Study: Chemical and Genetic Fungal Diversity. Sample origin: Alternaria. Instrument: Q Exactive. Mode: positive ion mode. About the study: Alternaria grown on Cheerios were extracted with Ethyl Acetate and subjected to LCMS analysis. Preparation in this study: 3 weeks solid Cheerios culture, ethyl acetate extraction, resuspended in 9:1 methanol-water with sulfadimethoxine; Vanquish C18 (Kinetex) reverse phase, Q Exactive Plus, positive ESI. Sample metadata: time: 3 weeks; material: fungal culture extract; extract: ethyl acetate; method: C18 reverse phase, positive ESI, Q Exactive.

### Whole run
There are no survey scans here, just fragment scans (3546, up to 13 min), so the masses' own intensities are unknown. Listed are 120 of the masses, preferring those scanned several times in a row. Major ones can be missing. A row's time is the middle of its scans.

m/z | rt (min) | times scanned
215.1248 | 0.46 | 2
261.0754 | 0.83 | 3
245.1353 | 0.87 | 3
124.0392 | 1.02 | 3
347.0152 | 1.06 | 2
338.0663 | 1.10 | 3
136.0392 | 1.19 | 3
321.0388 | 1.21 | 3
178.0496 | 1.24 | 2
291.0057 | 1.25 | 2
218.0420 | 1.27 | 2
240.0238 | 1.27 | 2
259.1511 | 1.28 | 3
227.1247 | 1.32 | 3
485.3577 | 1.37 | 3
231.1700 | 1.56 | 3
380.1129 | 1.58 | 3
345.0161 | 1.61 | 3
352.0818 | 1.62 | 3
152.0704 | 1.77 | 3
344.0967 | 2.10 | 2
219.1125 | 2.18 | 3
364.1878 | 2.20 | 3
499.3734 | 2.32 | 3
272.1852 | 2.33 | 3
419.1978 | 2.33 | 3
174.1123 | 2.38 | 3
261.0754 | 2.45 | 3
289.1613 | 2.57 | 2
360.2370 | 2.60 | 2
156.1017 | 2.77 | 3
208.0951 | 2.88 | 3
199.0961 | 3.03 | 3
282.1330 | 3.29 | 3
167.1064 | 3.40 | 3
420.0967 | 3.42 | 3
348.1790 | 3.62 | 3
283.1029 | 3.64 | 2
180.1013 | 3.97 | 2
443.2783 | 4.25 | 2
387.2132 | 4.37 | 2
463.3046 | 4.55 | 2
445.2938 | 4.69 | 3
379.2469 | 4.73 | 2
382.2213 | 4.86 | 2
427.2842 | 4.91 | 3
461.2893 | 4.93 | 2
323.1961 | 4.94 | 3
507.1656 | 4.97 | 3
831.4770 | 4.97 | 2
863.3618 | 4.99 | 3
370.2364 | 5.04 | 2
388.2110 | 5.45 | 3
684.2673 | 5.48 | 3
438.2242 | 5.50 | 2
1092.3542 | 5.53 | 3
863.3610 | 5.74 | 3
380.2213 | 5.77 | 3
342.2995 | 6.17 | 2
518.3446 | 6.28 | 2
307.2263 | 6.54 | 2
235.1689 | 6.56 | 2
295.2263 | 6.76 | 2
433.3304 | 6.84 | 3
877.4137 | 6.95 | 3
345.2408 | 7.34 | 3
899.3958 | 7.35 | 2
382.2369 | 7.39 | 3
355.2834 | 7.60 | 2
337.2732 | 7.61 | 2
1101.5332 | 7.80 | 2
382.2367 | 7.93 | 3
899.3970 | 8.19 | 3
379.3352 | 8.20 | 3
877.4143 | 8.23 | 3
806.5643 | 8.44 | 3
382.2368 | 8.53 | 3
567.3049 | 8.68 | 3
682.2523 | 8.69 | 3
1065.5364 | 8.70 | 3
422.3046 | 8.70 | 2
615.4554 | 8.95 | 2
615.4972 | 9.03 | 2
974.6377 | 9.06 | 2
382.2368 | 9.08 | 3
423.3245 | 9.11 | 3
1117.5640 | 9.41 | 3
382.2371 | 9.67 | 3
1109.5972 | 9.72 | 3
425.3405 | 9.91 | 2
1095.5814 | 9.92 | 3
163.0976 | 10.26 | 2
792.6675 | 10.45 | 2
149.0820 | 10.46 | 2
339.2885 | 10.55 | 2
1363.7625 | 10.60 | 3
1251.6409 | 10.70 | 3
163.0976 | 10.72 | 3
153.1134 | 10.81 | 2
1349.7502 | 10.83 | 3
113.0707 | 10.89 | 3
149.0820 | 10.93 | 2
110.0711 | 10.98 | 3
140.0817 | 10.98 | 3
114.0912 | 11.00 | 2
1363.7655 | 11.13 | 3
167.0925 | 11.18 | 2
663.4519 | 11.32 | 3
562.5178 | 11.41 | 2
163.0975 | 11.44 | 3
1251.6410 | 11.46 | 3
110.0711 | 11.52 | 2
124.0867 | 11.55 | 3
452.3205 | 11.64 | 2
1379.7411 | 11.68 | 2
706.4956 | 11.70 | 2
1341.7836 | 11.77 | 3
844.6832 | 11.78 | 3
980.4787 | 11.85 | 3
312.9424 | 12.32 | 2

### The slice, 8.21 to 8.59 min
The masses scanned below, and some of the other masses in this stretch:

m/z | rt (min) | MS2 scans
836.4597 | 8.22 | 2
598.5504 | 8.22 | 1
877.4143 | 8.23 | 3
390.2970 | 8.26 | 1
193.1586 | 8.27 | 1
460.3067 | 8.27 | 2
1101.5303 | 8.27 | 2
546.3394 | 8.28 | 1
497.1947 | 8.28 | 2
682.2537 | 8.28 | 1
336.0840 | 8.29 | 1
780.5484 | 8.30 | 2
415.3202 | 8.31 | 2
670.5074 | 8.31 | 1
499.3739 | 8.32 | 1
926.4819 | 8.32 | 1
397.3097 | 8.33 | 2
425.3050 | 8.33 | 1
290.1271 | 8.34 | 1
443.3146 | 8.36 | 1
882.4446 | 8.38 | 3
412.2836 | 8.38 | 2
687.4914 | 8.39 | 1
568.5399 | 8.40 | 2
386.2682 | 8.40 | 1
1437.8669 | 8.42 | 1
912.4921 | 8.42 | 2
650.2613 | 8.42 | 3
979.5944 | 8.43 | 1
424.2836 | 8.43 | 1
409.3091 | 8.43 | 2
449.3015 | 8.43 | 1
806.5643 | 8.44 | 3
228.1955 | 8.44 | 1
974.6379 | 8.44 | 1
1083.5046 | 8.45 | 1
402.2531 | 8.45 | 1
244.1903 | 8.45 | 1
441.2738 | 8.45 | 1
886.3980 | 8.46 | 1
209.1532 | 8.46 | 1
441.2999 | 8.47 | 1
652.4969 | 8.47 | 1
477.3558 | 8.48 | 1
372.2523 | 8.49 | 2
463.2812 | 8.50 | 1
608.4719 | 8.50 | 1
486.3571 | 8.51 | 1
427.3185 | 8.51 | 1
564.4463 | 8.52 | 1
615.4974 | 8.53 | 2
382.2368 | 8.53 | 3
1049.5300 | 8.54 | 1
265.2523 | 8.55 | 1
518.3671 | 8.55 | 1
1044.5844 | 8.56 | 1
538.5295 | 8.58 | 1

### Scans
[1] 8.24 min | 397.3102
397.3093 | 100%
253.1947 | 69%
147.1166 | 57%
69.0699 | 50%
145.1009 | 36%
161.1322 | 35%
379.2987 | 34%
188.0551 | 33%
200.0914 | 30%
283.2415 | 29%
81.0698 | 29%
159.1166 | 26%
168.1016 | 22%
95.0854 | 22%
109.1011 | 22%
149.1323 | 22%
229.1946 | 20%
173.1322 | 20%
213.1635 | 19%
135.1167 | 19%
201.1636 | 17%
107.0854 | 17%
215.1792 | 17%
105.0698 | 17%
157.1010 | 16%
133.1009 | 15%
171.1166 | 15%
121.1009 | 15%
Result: Ion formula C27H41O2+; adduct and structure open. Estimated probability 1.00.

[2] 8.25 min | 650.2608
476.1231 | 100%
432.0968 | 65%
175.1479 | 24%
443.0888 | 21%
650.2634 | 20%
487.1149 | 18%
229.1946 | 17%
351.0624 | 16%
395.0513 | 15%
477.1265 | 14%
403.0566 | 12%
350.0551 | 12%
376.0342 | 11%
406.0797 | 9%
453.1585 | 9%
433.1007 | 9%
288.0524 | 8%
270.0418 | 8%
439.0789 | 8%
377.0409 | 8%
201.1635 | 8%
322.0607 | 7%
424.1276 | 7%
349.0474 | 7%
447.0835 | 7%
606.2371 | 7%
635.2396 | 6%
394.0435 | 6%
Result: Unassigned.

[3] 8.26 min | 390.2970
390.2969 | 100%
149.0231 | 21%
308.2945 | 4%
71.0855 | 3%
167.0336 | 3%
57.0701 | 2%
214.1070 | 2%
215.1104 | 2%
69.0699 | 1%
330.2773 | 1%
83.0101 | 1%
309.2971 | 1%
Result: Tentative composition C22H41NNaO3+.

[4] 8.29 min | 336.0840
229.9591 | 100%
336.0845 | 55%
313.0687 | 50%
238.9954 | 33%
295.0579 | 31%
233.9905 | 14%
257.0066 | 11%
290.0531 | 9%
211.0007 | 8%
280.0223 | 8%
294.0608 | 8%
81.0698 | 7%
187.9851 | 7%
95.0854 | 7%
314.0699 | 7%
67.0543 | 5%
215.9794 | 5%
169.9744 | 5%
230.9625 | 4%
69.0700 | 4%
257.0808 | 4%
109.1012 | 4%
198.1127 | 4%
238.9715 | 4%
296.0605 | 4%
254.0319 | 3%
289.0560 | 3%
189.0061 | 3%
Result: Low-mass fragments fit 95.0854 C7H11+, 81.0698 C6H9+, 67.0543 C5H7+.

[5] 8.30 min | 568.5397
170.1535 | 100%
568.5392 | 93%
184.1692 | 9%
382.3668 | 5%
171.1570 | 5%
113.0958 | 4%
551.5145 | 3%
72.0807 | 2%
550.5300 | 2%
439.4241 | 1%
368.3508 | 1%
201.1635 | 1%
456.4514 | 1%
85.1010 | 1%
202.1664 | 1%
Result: Formula C34H69N3O3 ([M+H]+), rings plus double bonds: 2. No structure assigned.

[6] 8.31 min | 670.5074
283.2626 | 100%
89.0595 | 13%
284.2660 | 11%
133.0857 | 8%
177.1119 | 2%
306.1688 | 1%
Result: Likely CCCCCCCCCCCCCCCC(=O)OCCOCCOCCOCCOCCOCCOCCOCCOCCO or a close isomer (C34H68O11, [M+NH4]+). Estimated probability 0.71. Likely class: Fatty Acyls.

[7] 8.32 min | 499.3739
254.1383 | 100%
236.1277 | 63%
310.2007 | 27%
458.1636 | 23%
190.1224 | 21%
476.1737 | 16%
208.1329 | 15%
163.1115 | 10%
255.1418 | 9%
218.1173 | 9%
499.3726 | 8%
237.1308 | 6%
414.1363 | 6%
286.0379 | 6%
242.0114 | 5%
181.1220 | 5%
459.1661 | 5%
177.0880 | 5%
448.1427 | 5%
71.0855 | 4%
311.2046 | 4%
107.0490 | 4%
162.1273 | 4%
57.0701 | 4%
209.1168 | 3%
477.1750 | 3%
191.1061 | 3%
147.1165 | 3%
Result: Tentative composition C30H52NaO4+. This ion alone may not settle the call. Much of the strong signal is not assigned to this ion.

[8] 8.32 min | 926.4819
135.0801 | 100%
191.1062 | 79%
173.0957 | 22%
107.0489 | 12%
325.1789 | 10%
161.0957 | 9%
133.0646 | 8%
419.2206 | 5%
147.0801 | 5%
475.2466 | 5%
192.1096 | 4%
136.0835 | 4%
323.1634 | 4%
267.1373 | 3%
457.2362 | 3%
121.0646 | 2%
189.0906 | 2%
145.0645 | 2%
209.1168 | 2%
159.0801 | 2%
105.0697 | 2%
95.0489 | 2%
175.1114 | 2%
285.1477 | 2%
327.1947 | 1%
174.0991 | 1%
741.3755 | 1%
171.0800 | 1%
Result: Tentatively CC(C)(c1ccc(OCC(O)COc2ccc(C(C)(C)c3ccc(OCC4CO4)cc3)cc2)cc1)c1ccc(OCC(O)COc2ccc(C(C)(C)c3ccc(OCC4CO4)cc3)cc2)cc1 (C57H64O10, [M+NH4]+). Estimated probability 0.65. Likely class: Benzene and substituted derivatives.
Possible structures for C57H64O10 [M+NH4]+ (probability): CC(C)(c1ccc(OCC(O)COc2ccc(C(C)(C)c3ccc(OCC4CO4)cc3)cc2)cc1)c1ccc(OCC(O)COc2ccc(C(C)(C)c3ccc(OCC4CO4)cc3)cc2)cc1 (0.65); not listed (0.35)

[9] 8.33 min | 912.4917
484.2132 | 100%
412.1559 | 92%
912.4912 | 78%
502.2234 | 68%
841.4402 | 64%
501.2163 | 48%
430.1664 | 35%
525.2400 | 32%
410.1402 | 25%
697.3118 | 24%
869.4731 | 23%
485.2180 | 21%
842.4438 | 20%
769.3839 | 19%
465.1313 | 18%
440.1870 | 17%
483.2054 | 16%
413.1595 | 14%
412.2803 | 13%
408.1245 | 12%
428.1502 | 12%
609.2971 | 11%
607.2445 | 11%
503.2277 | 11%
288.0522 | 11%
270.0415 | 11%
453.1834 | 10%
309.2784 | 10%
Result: Unknown.

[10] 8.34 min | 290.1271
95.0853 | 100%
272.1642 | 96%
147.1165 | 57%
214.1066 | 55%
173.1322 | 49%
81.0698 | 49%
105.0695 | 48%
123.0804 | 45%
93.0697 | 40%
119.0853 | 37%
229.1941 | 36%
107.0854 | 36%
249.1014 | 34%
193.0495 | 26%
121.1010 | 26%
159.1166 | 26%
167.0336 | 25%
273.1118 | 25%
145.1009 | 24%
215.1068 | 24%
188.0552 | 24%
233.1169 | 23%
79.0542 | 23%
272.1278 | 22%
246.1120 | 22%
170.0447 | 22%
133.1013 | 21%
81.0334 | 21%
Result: Low-mass fragments fit 147.1165 C11H15+, 123.0804 C8H11O+, 105.0695 C8H9+, 95.0853 C7H11+, 81.0698 C6H9+.

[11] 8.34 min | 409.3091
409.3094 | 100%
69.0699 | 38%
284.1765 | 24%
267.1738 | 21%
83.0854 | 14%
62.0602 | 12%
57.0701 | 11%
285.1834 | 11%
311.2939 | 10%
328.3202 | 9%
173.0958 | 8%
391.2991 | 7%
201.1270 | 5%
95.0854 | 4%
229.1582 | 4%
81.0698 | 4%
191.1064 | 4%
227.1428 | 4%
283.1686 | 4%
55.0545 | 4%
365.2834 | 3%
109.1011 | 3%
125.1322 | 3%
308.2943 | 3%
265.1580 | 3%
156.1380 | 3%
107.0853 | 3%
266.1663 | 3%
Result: Neutral losses: H2O to 391.2991. Tentative composition C28H41O2+. Estimated probability 0.89.

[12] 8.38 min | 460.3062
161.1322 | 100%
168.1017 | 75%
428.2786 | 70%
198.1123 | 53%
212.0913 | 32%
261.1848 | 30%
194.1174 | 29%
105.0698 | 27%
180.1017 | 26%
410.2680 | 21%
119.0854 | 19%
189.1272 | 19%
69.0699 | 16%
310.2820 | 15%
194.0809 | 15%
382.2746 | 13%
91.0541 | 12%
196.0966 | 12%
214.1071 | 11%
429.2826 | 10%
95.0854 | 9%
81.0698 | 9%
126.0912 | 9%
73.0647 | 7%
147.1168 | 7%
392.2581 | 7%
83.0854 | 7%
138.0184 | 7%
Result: Likely formula C27H41NO5 ([M+H]+, ion C27H42NO5+). Estimated probability 0.87.

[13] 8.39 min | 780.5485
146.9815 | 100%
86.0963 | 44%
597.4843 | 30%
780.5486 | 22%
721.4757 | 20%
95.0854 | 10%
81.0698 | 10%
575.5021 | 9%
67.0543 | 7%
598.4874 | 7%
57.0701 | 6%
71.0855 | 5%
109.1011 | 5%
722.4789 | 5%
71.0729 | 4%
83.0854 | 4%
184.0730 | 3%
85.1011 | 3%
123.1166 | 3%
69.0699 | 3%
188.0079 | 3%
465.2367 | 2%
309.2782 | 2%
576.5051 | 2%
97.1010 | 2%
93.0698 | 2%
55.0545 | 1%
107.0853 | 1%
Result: Neutral losses: C3H9N to 721.4757. Likely formula C42H80NO8P ([M+Na]+, ion C42H80NNaO8P+). Estimated probability 0.89. Likely class: Glycerophospholipids.

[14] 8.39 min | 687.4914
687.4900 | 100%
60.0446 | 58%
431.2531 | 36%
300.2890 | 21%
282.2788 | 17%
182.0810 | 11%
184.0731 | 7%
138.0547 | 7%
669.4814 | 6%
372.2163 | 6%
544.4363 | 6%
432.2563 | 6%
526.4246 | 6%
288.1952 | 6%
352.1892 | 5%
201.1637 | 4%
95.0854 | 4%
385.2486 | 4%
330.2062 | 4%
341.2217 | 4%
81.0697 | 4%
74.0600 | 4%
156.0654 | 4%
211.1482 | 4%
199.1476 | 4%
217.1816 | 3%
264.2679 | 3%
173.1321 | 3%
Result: Neutral losses: H2O to 669.4814. Low-mass fragments fit 138.0547 C7H8NO2+, 95.0854 C7H11+, 81.0697 C6H9+, 74.0600 C3H8NO+, 60.0446 C2H6NO+. Tentative formulas, best first: C40H67N2O7+ 0.39.

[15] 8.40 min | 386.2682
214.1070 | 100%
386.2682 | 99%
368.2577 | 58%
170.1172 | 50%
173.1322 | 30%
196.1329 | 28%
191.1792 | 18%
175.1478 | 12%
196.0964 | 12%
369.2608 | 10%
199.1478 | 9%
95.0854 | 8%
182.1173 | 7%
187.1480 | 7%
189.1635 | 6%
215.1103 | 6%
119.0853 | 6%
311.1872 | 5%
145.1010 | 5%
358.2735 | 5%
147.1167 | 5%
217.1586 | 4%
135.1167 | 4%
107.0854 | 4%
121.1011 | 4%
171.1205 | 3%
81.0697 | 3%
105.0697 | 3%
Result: Neutral losses: H2O to 368.2577. Likely formula C24H35NO3 ([M+H]+, ion C24H36NO3+). Estimated probability 0.92.

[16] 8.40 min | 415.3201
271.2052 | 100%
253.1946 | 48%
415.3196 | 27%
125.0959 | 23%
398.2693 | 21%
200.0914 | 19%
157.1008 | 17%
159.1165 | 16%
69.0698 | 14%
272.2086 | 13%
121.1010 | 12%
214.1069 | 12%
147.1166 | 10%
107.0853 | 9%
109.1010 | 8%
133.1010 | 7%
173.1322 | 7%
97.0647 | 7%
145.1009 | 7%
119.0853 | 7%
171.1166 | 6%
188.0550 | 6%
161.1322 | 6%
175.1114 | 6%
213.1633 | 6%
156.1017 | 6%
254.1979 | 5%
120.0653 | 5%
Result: Level 3: C27H42O3 | [M+H]+ | diosgenin or isomer | CC1CCC2(OC1)OC1CC3C4CC=C5CC(O)CCC5(C)C4CCC3(C)C1C2C. Belongs to Lipids and lipid-like molecules / Prenol lipids.

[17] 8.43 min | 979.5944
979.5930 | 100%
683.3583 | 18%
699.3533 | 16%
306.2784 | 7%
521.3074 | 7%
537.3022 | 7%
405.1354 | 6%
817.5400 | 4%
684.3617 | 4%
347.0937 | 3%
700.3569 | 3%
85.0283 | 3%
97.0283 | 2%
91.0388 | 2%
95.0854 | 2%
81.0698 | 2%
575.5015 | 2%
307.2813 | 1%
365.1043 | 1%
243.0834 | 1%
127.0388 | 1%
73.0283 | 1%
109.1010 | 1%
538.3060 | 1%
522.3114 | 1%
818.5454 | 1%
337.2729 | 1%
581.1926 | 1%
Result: Neutral losses: C6H10O5 to 817.5400. Low-mass fragments fit 97.0283 C5H5O2+, 95.0854 C7H11+, 91.0388 C3H7O3+, 85.0283 C4H5O2+, 81.0698 C6H9+.

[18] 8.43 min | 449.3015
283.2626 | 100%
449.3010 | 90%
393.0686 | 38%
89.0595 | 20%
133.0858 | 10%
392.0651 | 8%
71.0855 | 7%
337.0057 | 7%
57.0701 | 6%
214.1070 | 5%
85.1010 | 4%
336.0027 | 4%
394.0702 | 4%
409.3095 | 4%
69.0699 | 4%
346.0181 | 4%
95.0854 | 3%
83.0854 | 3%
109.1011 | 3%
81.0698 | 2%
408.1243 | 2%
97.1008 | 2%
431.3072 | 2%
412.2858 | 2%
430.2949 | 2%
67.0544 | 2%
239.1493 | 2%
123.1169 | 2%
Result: Tentative composition C28H42NaO3+. This scan alone may not settle the call. Estimated probability 0.73.

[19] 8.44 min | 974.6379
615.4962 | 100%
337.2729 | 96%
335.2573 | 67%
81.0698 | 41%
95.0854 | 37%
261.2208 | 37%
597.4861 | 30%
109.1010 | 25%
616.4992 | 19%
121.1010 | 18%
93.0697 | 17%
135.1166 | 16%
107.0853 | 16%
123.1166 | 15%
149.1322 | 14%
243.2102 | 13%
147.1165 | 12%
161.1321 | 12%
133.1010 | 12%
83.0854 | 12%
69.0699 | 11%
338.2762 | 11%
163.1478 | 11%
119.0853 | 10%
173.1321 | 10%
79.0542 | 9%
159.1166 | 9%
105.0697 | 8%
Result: Low-mass fragments fit 121.1010 C9H13+, 109.1010 C8H13+, 95.0854 C7H11+, 93.0697 C7H9+, 81.0698 C6H9+.

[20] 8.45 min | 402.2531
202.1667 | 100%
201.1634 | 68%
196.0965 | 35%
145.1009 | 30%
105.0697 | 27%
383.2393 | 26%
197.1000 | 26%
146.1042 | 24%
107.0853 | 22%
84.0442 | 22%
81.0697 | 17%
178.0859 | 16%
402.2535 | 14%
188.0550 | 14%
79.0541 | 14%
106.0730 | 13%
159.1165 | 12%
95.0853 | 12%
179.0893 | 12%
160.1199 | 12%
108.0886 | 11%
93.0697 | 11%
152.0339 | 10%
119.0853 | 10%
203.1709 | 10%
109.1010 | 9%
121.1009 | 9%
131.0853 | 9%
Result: Likely formula C24H33NO4 ([M+H]+, ion C24H34NO4+). What was isolated is the M+2 isotope of that ion. Estimated probability 0.77.

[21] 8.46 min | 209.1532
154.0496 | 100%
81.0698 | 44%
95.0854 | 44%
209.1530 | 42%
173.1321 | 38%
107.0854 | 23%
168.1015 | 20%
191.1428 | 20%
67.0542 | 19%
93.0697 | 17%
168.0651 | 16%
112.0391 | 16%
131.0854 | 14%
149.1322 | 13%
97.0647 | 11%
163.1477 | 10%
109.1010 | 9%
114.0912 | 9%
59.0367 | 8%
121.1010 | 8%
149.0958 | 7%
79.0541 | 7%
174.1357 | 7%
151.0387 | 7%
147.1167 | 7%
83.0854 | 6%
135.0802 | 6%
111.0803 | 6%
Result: Neutral losses: H2O to 191.1428, 2 H2O to 173.1321, C2H4O2 to 149.1322. Ion formula C13H21O2+; adduct and structure open. Estimated probability 0.99.

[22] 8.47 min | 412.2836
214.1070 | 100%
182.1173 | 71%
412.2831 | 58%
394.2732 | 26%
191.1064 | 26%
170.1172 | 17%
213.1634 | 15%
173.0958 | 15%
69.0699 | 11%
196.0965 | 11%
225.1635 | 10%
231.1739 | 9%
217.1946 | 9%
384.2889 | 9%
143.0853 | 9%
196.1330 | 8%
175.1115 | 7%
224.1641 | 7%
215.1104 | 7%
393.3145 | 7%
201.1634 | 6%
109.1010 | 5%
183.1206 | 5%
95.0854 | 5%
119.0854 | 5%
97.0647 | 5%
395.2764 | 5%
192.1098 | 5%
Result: Neutral losses: H2O to 394.2732. Likely formula C26H37NO3 ([M+H]+, ion C26H38NO3+). Estimated probability 0.80.

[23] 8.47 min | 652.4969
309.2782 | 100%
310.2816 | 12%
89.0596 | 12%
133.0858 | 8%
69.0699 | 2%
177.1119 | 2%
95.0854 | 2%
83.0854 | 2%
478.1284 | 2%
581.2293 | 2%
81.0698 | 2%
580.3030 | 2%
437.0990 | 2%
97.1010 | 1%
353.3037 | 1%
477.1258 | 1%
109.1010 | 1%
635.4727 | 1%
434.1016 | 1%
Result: Tentatively CCCCCCCCC=CCCCCCCCC(=O)OCCOCCOCCOCCOCCOCCOCCOCCO or a related isomer (C34H66O10, [M+NH4]+). Estimated probability 0.59. Likely class: Fatty Acyls.

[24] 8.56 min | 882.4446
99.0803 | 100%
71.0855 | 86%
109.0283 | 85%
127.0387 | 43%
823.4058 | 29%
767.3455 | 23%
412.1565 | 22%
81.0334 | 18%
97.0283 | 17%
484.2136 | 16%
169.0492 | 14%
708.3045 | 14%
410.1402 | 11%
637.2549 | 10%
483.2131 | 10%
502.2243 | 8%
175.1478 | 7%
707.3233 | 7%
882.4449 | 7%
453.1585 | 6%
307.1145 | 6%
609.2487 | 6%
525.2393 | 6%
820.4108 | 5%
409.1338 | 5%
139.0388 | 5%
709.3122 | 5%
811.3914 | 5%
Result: Low-mass fragments fit 127.0387 C6H7O3+, 109.0283 C6H5O2+, 99.0803 C6H11O+, 81.0334 C5H5O+, 71.0855 C5H11+.

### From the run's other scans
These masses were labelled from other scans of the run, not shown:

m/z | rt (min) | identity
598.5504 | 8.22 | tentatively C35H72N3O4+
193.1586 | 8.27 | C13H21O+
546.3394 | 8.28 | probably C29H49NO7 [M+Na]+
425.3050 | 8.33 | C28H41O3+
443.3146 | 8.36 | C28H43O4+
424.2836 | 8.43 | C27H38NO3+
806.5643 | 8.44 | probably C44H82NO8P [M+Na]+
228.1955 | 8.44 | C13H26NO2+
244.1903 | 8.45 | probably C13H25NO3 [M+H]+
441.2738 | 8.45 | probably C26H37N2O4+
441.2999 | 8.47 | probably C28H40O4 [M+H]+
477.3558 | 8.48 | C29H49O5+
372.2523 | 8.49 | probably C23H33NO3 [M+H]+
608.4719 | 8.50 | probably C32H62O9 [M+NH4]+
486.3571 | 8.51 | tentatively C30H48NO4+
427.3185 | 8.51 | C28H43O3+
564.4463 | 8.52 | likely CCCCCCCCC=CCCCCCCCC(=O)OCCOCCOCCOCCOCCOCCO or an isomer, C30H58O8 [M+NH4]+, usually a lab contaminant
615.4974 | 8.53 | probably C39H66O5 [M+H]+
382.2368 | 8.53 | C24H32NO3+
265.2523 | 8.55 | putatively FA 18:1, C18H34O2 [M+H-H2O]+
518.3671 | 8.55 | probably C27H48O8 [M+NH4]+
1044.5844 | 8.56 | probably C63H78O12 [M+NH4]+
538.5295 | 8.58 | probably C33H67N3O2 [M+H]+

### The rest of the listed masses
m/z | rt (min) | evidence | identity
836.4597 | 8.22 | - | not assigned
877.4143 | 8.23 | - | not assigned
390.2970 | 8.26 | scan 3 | tentatively C22H41NNaO3+
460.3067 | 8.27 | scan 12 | probably C27H41NO5 [M+H]+
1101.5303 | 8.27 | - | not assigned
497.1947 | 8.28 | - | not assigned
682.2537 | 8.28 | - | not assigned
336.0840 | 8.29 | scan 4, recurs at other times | not assigned (perhaps background, or a peak's tail)
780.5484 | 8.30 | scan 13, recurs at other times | probably C42H80NO8P [M+Na]+ (perhaps background, or a peak's tail)
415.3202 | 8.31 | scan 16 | tentatively diosgenin or an isomer, C27H42O3 [M+H]+
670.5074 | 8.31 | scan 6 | likely CCCCCCCCCCCCCCCC(=O)OCCOCCOCCOCCOCCOCCOCCOCCOCCO or an isomer, C34H68O11 [M+NH4]+, usually a lab contaminant
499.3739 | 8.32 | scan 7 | tentatively C30H52NaO4+ (the spectrum may be mixed)
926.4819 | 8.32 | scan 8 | tentatively CC(C)(c1ccc(OCC(O)COc2ccc(C(C)(C)c3ccc(OCC4CO4)cc3)cc2)cc1)c1ccc(OCC(O)COc2ccc(C(C)(C)c3ccc(OCC4CO4)cc3)cc2)cc1, C57H64O10 [M+NH4]+, usually a lab contaminant
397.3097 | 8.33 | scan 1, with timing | probably [M+H-H2O]+ of the molecule that gives 415.3202 (tentatively diosgenin or an isomer)
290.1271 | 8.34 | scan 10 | not assigned
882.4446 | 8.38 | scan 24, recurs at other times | not assigned (perhaps background, or a peak's tail)
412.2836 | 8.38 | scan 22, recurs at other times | probably C26H37NO3 [M+H]+ (perhaps background, or a peak's tail)
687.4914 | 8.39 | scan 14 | not assigned
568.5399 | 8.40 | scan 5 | probably C34H69N3O3 [M+H]+
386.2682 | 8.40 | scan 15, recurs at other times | probably C24H35NO3 [M+H]+ (perhaps background, or a peak's tail)
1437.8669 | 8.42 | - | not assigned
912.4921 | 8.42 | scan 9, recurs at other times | not assigned (perhaps background, or a peak's tail)
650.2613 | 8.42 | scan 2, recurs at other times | not assigned (perhaps background, or a peak's tail)
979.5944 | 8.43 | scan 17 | not assigned
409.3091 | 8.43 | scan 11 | tentatively C28H41O2+
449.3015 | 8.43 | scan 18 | tentatively C28H42NaO3+
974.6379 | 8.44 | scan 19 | not assigned
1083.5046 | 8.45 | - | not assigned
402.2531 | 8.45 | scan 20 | perhaps an isotope peak of C24H34NO4+
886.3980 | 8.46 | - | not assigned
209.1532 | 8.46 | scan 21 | C13H21O2+
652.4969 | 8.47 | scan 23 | tentatively CCCCCCCCC=CCCCCCCCC(=O)OCCOCCOCCOCCOCCOCCOCCOCCO or an isomer, C34H66O10 [M+NH4]+, usually a lab contaminant
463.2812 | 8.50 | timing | probably [M+Na]+ of the molecule that gives 441.2999 (C28H40O4)
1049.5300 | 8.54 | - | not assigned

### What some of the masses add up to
- At 8.31 min, 2 masses probably come from one molecule, tentatively diosgenin or an isomer (C27H42O3): 415.3202 [M+H]+ and 397.3097 [M+H-H2O]+.
- At 8.47 min, 2 masses probably come from one molecule, C28H40O4: 441.2999 [M+H]+ and 463.2812 [M+Na]+.